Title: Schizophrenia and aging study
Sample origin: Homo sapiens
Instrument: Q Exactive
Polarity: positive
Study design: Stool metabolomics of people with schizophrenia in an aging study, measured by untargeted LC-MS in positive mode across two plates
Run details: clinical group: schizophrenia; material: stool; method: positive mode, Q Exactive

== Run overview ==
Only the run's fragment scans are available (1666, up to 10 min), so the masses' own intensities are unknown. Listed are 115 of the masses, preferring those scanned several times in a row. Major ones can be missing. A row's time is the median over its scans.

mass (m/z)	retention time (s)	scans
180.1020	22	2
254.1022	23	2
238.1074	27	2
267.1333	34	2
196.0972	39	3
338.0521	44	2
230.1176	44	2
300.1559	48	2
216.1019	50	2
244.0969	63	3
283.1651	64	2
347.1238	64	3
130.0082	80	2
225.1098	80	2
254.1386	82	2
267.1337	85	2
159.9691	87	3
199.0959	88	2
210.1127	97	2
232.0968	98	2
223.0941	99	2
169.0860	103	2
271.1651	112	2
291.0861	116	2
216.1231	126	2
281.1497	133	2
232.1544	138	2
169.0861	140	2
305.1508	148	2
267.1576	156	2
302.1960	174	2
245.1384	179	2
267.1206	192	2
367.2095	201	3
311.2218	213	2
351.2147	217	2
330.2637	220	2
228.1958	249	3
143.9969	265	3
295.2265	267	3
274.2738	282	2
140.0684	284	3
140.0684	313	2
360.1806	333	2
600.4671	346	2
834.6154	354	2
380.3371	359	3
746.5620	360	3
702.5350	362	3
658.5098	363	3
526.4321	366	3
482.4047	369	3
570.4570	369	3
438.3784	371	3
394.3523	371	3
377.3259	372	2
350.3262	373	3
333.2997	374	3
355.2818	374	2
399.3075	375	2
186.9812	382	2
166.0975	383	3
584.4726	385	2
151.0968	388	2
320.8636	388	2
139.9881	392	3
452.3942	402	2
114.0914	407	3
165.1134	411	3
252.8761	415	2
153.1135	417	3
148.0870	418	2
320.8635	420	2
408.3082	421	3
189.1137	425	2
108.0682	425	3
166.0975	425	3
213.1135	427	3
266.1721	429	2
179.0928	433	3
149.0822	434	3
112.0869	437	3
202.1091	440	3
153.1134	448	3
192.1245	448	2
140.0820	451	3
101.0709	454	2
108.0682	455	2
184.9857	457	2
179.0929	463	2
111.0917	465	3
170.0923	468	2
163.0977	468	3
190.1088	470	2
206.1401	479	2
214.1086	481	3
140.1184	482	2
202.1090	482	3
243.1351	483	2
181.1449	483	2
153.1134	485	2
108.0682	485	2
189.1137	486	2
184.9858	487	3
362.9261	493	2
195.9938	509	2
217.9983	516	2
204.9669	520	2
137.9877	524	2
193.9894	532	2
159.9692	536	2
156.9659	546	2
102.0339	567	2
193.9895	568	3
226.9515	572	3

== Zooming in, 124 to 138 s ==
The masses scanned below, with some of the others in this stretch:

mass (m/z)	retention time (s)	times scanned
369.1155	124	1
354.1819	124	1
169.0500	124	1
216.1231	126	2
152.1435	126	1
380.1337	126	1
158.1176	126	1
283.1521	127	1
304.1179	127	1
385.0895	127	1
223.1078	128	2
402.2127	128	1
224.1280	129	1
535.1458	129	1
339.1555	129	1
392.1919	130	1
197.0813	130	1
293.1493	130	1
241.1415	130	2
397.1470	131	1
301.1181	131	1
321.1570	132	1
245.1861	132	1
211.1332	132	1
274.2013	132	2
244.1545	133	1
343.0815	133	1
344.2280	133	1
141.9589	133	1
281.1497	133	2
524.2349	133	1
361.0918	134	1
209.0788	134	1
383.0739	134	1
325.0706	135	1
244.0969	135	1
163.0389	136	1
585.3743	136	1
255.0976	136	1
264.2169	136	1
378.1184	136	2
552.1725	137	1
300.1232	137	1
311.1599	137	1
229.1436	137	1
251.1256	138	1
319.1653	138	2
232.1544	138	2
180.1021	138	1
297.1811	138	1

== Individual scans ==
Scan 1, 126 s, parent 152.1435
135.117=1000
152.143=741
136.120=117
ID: The ion is C10H18N+. Confidence 1.00. Class: Organonitrogen compounds.

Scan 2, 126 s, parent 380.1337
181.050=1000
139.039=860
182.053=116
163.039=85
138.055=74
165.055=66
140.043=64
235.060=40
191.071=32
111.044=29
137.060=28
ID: Likely formula C18H18O8 ([M+NH4]+, ion C18H22NO8+). Confidence 0.99.

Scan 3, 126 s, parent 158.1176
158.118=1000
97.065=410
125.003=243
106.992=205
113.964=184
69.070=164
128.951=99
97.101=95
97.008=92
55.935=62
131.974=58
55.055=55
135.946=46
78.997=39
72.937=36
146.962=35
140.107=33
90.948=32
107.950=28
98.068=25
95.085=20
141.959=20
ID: The ion is C8H16NO2+.

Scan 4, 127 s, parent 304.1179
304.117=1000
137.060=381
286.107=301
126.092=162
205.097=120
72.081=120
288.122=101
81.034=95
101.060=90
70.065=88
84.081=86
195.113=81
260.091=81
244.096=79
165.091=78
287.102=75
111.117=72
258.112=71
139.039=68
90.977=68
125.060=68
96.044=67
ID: Assigned ions: 286.107 C16H16NO4+, 137.060 C8H9O2+. Likely formula C16H17NO5 ([M+H]+, ion C16H18NO5+). Confidence 0.72.
Chance of each structure for C16H17NO5 [M+H]+: Talaroenamine E, COc1cc(O)ccc1CN=C1C(=O)C(C)(O)C(=O)C=C1C, p=0.29 | not listed, p=0.71

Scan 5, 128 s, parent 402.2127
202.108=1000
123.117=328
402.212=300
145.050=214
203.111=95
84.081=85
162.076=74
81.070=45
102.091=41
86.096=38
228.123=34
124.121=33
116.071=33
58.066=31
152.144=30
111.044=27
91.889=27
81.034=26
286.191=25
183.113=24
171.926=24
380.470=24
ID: Likely formula C19H31NO8 ([M+H]+, ion C19H32NO8+). Confidence 0.96. Class: Carboxylic acids and derivatives.
Chance of each structure for C19H31NO8 [M+H]+: CC1(C)CC(OC(=O)CCC(=O)O)CC(C)(C)N1CCOC(=O)CCC(=O)O (in silico), p=0.22 | not listed, p=0.78

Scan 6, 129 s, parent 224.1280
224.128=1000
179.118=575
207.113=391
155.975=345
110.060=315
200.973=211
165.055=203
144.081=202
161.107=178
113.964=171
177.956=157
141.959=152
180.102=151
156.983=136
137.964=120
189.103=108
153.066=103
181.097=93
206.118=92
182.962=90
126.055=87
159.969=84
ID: Losses from the precursor: H2O to 206.118, C3H9N to 165.055. Best ion formula, uncertain: C12H18NO3+. This scan alone may not settle the call. Some main peaks are unassigned, so the spectrum may be mixed.

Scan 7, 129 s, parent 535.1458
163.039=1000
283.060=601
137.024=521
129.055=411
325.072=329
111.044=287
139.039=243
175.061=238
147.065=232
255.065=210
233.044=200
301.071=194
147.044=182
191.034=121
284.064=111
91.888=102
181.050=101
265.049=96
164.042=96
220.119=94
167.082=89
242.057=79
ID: Fragments with one fitting formula: 167.082 C8H11N2O2+, 139.039 C7H7O3+, 129.055 C6H9O3+, 111.044 C6H7O2+. No confident formula. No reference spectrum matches.

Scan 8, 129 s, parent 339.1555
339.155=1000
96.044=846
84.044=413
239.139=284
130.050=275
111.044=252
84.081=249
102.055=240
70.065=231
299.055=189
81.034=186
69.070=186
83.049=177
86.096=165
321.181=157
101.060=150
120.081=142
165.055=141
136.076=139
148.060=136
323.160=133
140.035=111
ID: Losses from the precursor: C8H13NO5 to 136.076. Likely formula C16H22N2O6 ([M+H]+, ion C16H23N2O6+). This scan alone may not settle the call. Confidence 0.70.

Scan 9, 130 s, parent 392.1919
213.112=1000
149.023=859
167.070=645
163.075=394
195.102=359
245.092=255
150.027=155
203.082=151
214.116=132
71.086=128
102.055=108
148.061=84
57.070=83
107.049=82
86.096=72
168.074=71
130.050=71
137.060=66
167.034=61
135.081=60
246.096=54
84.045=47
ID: Peaks explained: 213.112 C11H17O4+, 149.023 C8H5O3+. [M+NH4]+ of C17H26O9; a weak lead is Dihydrosyringin, COc1cc(CCCO)cc(OC)c1OC1OC(CO)C(O)C(O)C1O or something close to it. Confidence 0.59. Class: Organooxygen compounds.

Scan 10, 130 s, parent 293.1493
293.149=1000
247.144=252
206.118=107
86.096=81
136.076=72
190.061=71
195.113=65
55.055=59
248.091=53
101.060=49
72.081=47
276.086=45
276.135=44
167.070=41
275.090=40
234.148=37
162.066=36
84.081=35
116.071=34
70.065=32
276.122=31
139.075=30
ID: Assigned product ions: 247.144 C14H19N2O2+, 206.118 C12H16NO2+. Best ion formula, uncertain: C15H21N2O4+. Confidence 0.89.

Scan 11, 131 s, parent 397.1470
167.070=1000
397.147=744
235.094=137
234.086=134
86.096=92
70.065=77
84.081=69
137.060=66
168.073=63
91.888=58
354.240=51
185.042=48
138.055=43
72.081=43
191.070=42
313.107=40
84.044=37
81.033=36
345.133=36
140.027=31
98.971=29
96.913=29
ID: Appears at about the same time as scan 9, and the two masses fit one molecule, C17H26O9, as [M+NH4]+ there and [M+Na]+ here. Losses from the precursor: C6H10O5 to 235.094. [M+Na]+ of C17H26O9; a weak lead is Dihydrosyringin, COc1cc(CCCO)cc(OC)c1OC1OC(CO)C(O)C(O)C1O or something close to it. Confidence 0.52.
Chance of each structure for C17H26O9 [M+Na]+: Dihydrosyringin, COc1cc(CCCO)cc(OC)c1OC1OC(CO)C(O)C(O)C1O, p=0.43 | not listed, p=0.57

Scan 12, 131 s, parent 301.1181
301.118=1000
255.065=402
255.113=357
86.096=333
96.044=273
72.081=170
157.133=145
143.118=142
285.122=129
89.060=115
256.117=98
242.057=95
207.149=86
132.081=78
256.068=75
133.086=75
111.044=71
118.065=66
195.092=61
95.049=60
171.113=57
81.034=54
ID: Best ion formula, uncertain: C16H17N2O4+. Confidence 0.78.

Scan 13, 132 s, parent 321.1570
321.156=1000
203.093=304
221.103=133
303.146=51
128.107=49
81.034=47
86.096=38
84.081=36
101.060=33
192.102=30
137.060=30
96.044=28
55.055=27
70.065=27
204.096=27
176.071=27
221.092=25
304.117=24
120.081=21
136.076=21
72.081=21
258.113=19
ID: Losses from the precursor: H2O to 303.146. Fragments with one fitting formula: 128.107 C7H14NO+, 101.060 C5H9O2+, 86.096 C5H12N+, 84.081 C5H10N+, 81.034 C5H5O+. Tentative formulas, best first: C15H21N4O4+, score 0.36. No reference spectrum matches.

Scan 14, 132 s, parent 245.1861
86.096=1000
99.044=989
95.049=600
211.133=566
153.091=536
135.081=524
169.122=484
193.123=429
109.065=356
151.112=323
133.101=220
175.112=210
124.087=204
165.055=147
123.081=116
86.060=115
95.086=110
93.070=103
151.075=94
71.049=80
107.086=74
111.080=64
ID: Likely formula C12H24N2O3 ([M+H]+, ion C12H25N2O3+). Confidence 0.97. Class: Carboxylic acids and derivatives.
Chance of each structure for C12H24N2O3 [M+H]+: H-Leu-Ile-OH, CCC(C)C(NC(=O)C(N)CC(C)C)C(=O)O, p=0.06 | Leucylleucine, CC(C)CC(N)C(=O)NC(CC(C)C)C(=O)O, p=0.05 | not listed, p=0.89

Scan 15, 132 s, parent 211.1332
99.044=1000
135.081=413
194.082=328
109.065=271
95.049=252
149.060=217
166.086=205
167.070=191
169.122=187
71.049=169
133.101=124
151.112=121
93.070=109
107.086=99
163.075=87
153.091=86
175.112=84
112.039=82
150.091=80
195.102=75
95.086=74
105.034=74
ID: Losses from the precursor: C2H2O to 169.122, C2H4O2 to 151.112. Fragments: 135.081 C9H11O+, 109.065 C7H9O+, 99.044 C5H7O2+. Likely formula C12H18O3 ([M+H]+, ion C12H19O3+). Confidence 0.85.

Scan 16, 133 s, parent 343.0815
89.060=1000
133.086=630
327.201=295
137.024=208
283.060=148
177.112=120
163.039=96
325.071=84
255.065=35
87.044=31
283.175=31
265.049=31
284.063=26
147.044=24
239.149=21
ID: Losses from the precursor: C2H4O2 to 283.060. The ion is C18H15O7+. Another ion of the same compound would help confirm this.

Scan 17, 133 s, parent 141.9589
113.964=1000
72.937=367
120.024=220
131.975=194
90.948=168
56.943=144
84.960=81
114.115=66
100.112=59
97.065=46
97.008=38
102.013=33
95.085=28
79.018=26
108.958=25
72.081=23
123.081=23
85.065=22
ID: Likely inorganic or metal-containing ion. Confidence 0.80.

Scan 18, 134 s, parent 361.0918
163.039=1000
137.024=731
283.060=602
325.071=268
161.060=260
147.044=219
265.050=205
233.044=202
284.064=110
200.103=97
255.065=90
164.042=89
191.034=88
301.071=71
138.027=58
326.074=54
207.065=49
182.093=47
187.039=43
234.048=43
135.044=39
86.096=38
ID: Fragment formulas: 163.039 C9H7O3+, 137.024 C7H5O3+. The ion is C18H17O8+. Confidence 0.97.

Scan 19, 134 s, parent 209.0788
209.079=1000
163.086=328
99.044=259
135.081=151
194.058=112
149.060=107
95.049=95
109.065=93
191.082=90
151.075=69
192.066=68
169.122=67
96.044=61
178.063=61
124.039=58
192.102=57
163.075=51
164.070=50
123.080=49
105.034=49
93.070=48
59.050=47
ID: Fragments with one fitting formula: 123.080 C8H11O+, 109.065 C7H9O+, 99.044 C5H7O2+, 95.049 C6H7O+, 93.070 C7H9+. No confident formula. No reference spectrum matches.

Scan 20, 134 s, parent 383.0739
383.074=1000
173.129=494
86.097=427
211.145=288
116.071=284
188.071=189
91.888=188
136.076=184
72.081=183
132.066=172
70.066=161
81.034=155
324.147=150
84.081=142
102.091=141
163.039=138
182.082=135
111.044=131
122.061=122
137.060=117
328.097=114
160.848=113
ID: Fragments with one fitting formula: 173.129 C8H17N2O2+, 136.076 C8H10NO+, 116.071 C5H10NO2+, 86.097 C5H12N+, 72.081 C4H10N+. Possible markers: 136.076 (tyrosine immonium), 86.097 (leucine or isoleucine immonium). Tentative formulas, best first: C16H19N2O5S2+, score 0.10. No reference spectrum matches.

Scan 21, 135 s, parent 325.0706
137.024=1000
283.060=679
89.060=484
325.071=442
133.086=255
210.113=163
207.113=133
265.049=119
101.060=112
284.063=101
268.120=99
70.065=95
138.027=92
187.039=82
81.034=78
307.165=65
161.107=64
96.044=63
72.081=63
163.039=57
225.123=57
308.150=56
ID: Losses from the precursor: C2H2O to 283.060, C2H4O2 to 265.049. Assigned product ions: 283.060 C16H11O5+, 265.049 C16H9O4+, 137.024 C7H5O3+. Best ion formula, uncertain: C18H13O6+. Confidence 0.87.

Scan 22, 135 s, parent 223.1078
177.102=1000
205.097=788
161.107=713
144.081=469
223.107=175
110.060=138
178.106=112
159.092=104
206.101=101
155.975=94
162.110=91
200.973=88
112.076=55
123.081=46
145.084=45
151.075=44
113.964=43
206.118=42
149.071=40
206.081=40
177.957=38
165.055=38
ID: Fragment formulas: 205.097 C11H13N2O2+, 177.102 C10H13N2O+, 161.107 C10H13N2+, 159.092 C10H11N2+, 144.081 C10H10N+, 110.060 C6H8NO+. Likely formula C11H14N2O3 ([M+H]+, ion C11H15N2O3+). Confidence 0.74.

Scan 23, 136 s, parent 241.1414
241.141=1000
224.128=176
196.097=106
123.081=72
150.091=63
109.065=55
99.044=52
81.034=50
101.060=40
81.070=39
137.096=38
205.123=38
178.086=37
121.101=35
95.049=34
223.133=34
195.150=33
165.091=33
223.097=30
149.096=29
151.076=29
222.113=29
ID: The ion is C11H22NaO4+. Another ion of the same compound would help confirm this.

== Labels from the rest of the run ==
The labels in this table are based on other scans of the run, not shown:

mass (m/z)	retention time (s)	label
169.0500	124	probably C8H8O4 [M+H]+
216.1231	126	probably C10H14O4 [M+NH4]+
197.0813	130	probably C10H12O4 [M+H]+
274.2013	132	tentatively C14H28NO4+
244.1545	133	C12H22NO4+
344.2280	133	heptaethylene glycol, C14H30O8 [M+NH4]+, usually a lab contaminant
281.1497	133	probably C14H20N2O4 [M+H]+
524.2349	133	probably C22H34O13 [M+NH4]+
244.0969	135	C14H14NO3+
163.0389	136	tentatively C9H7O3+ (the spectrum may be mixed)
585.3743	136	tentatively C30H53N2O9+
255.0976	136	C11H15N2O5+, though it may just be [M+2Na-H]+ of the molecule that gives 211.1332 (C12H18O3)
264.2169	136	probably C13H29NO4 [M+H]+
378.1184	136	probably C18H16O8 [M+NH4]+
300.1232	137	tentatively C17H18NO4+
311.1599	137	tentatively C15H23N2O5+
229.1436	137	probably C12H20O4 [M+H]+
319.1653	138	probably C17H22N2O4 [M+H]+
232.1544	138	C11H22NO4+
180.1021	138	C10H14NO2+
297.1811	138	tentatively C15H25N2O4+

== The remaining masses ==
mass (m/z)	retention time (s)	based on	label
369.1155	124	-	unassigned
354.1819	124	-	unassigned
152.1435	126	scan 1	C10H18N+
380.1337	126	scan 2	probably C18H18O8 [M+NH4]+
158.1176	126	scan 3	probably C8H16NO2+
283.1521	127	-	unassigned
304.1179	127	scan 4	probably C16H17NO5 [M+H]+
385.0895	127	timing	probably [M+Na]+ of the molecule that gives 380.1337 (C18H18O8)
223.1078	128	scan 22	probably C11H14N2O3 [M+H]+
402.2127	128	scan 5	probably C19H31NO8 [M+H]+
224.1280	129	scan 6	tentatively C12H18NO3+ (the spectrum may be mixed)
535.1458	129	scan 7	unassigned
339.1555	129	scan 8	probably C16H22N2O6 [M+H]+
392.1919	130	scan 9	tentatively Dihydrosyringin or an isomer, C17H26O9 [M+NH4]+
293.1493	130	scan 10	tentatively C15H21N2O4+
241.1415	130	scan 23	probably C11H22NaO4+
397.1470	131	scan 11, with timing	probably [M+Na]+ of the molecule that gives 392.1919 (tentatively Dihydrosyringin or an isomer)
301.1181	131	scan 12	tentatively C16H17N2O4+
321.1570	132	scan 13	unassigned
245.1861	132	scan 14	probably C12H24N2O3 [M+H]+
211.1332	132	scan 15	probably C12H18O3 [M+H]+
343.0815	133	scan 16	probably C18H15O7+
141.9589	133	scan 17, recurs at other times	probably an inorganic or metal-containing ion (perhaps background, or a peak's tail)
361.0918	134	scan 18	C18H17O8+
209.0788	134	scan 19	unassigned
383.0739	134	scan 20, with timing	probably [M+Na]+ of the molecule that gives 378.1184 (C18H16O8)
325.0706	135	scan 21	tentatively C18H13O6+
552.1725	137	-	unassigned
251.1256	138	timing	probably [M+Na]+ of the molecule that gives 229.1436 (C12H20O4)

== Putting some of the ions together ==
- At 126 s, 2 masses probably come from one molecule, C18H18O8: 380.1337 [M+NH4]+ and 385.0895 [M+Na]+.
- At 130 s, 2 masses probably come from one molecule, tentatively Dihydrosyringin or an isomer (C17H26O9): 392.1919 [M+NH4]+ and 397.1470 [M+Na]+.
- At 136 s, 2 masses probably come from one molecule, C18H16O8: 378.1184 [M+NH4]+ and 383.0739 [M+Na]+.
- At 137 s, 2 masses probably come from one molecule, C12H20O4: 229.1436 [M+H]+ and 251.1256 [M+Na]+.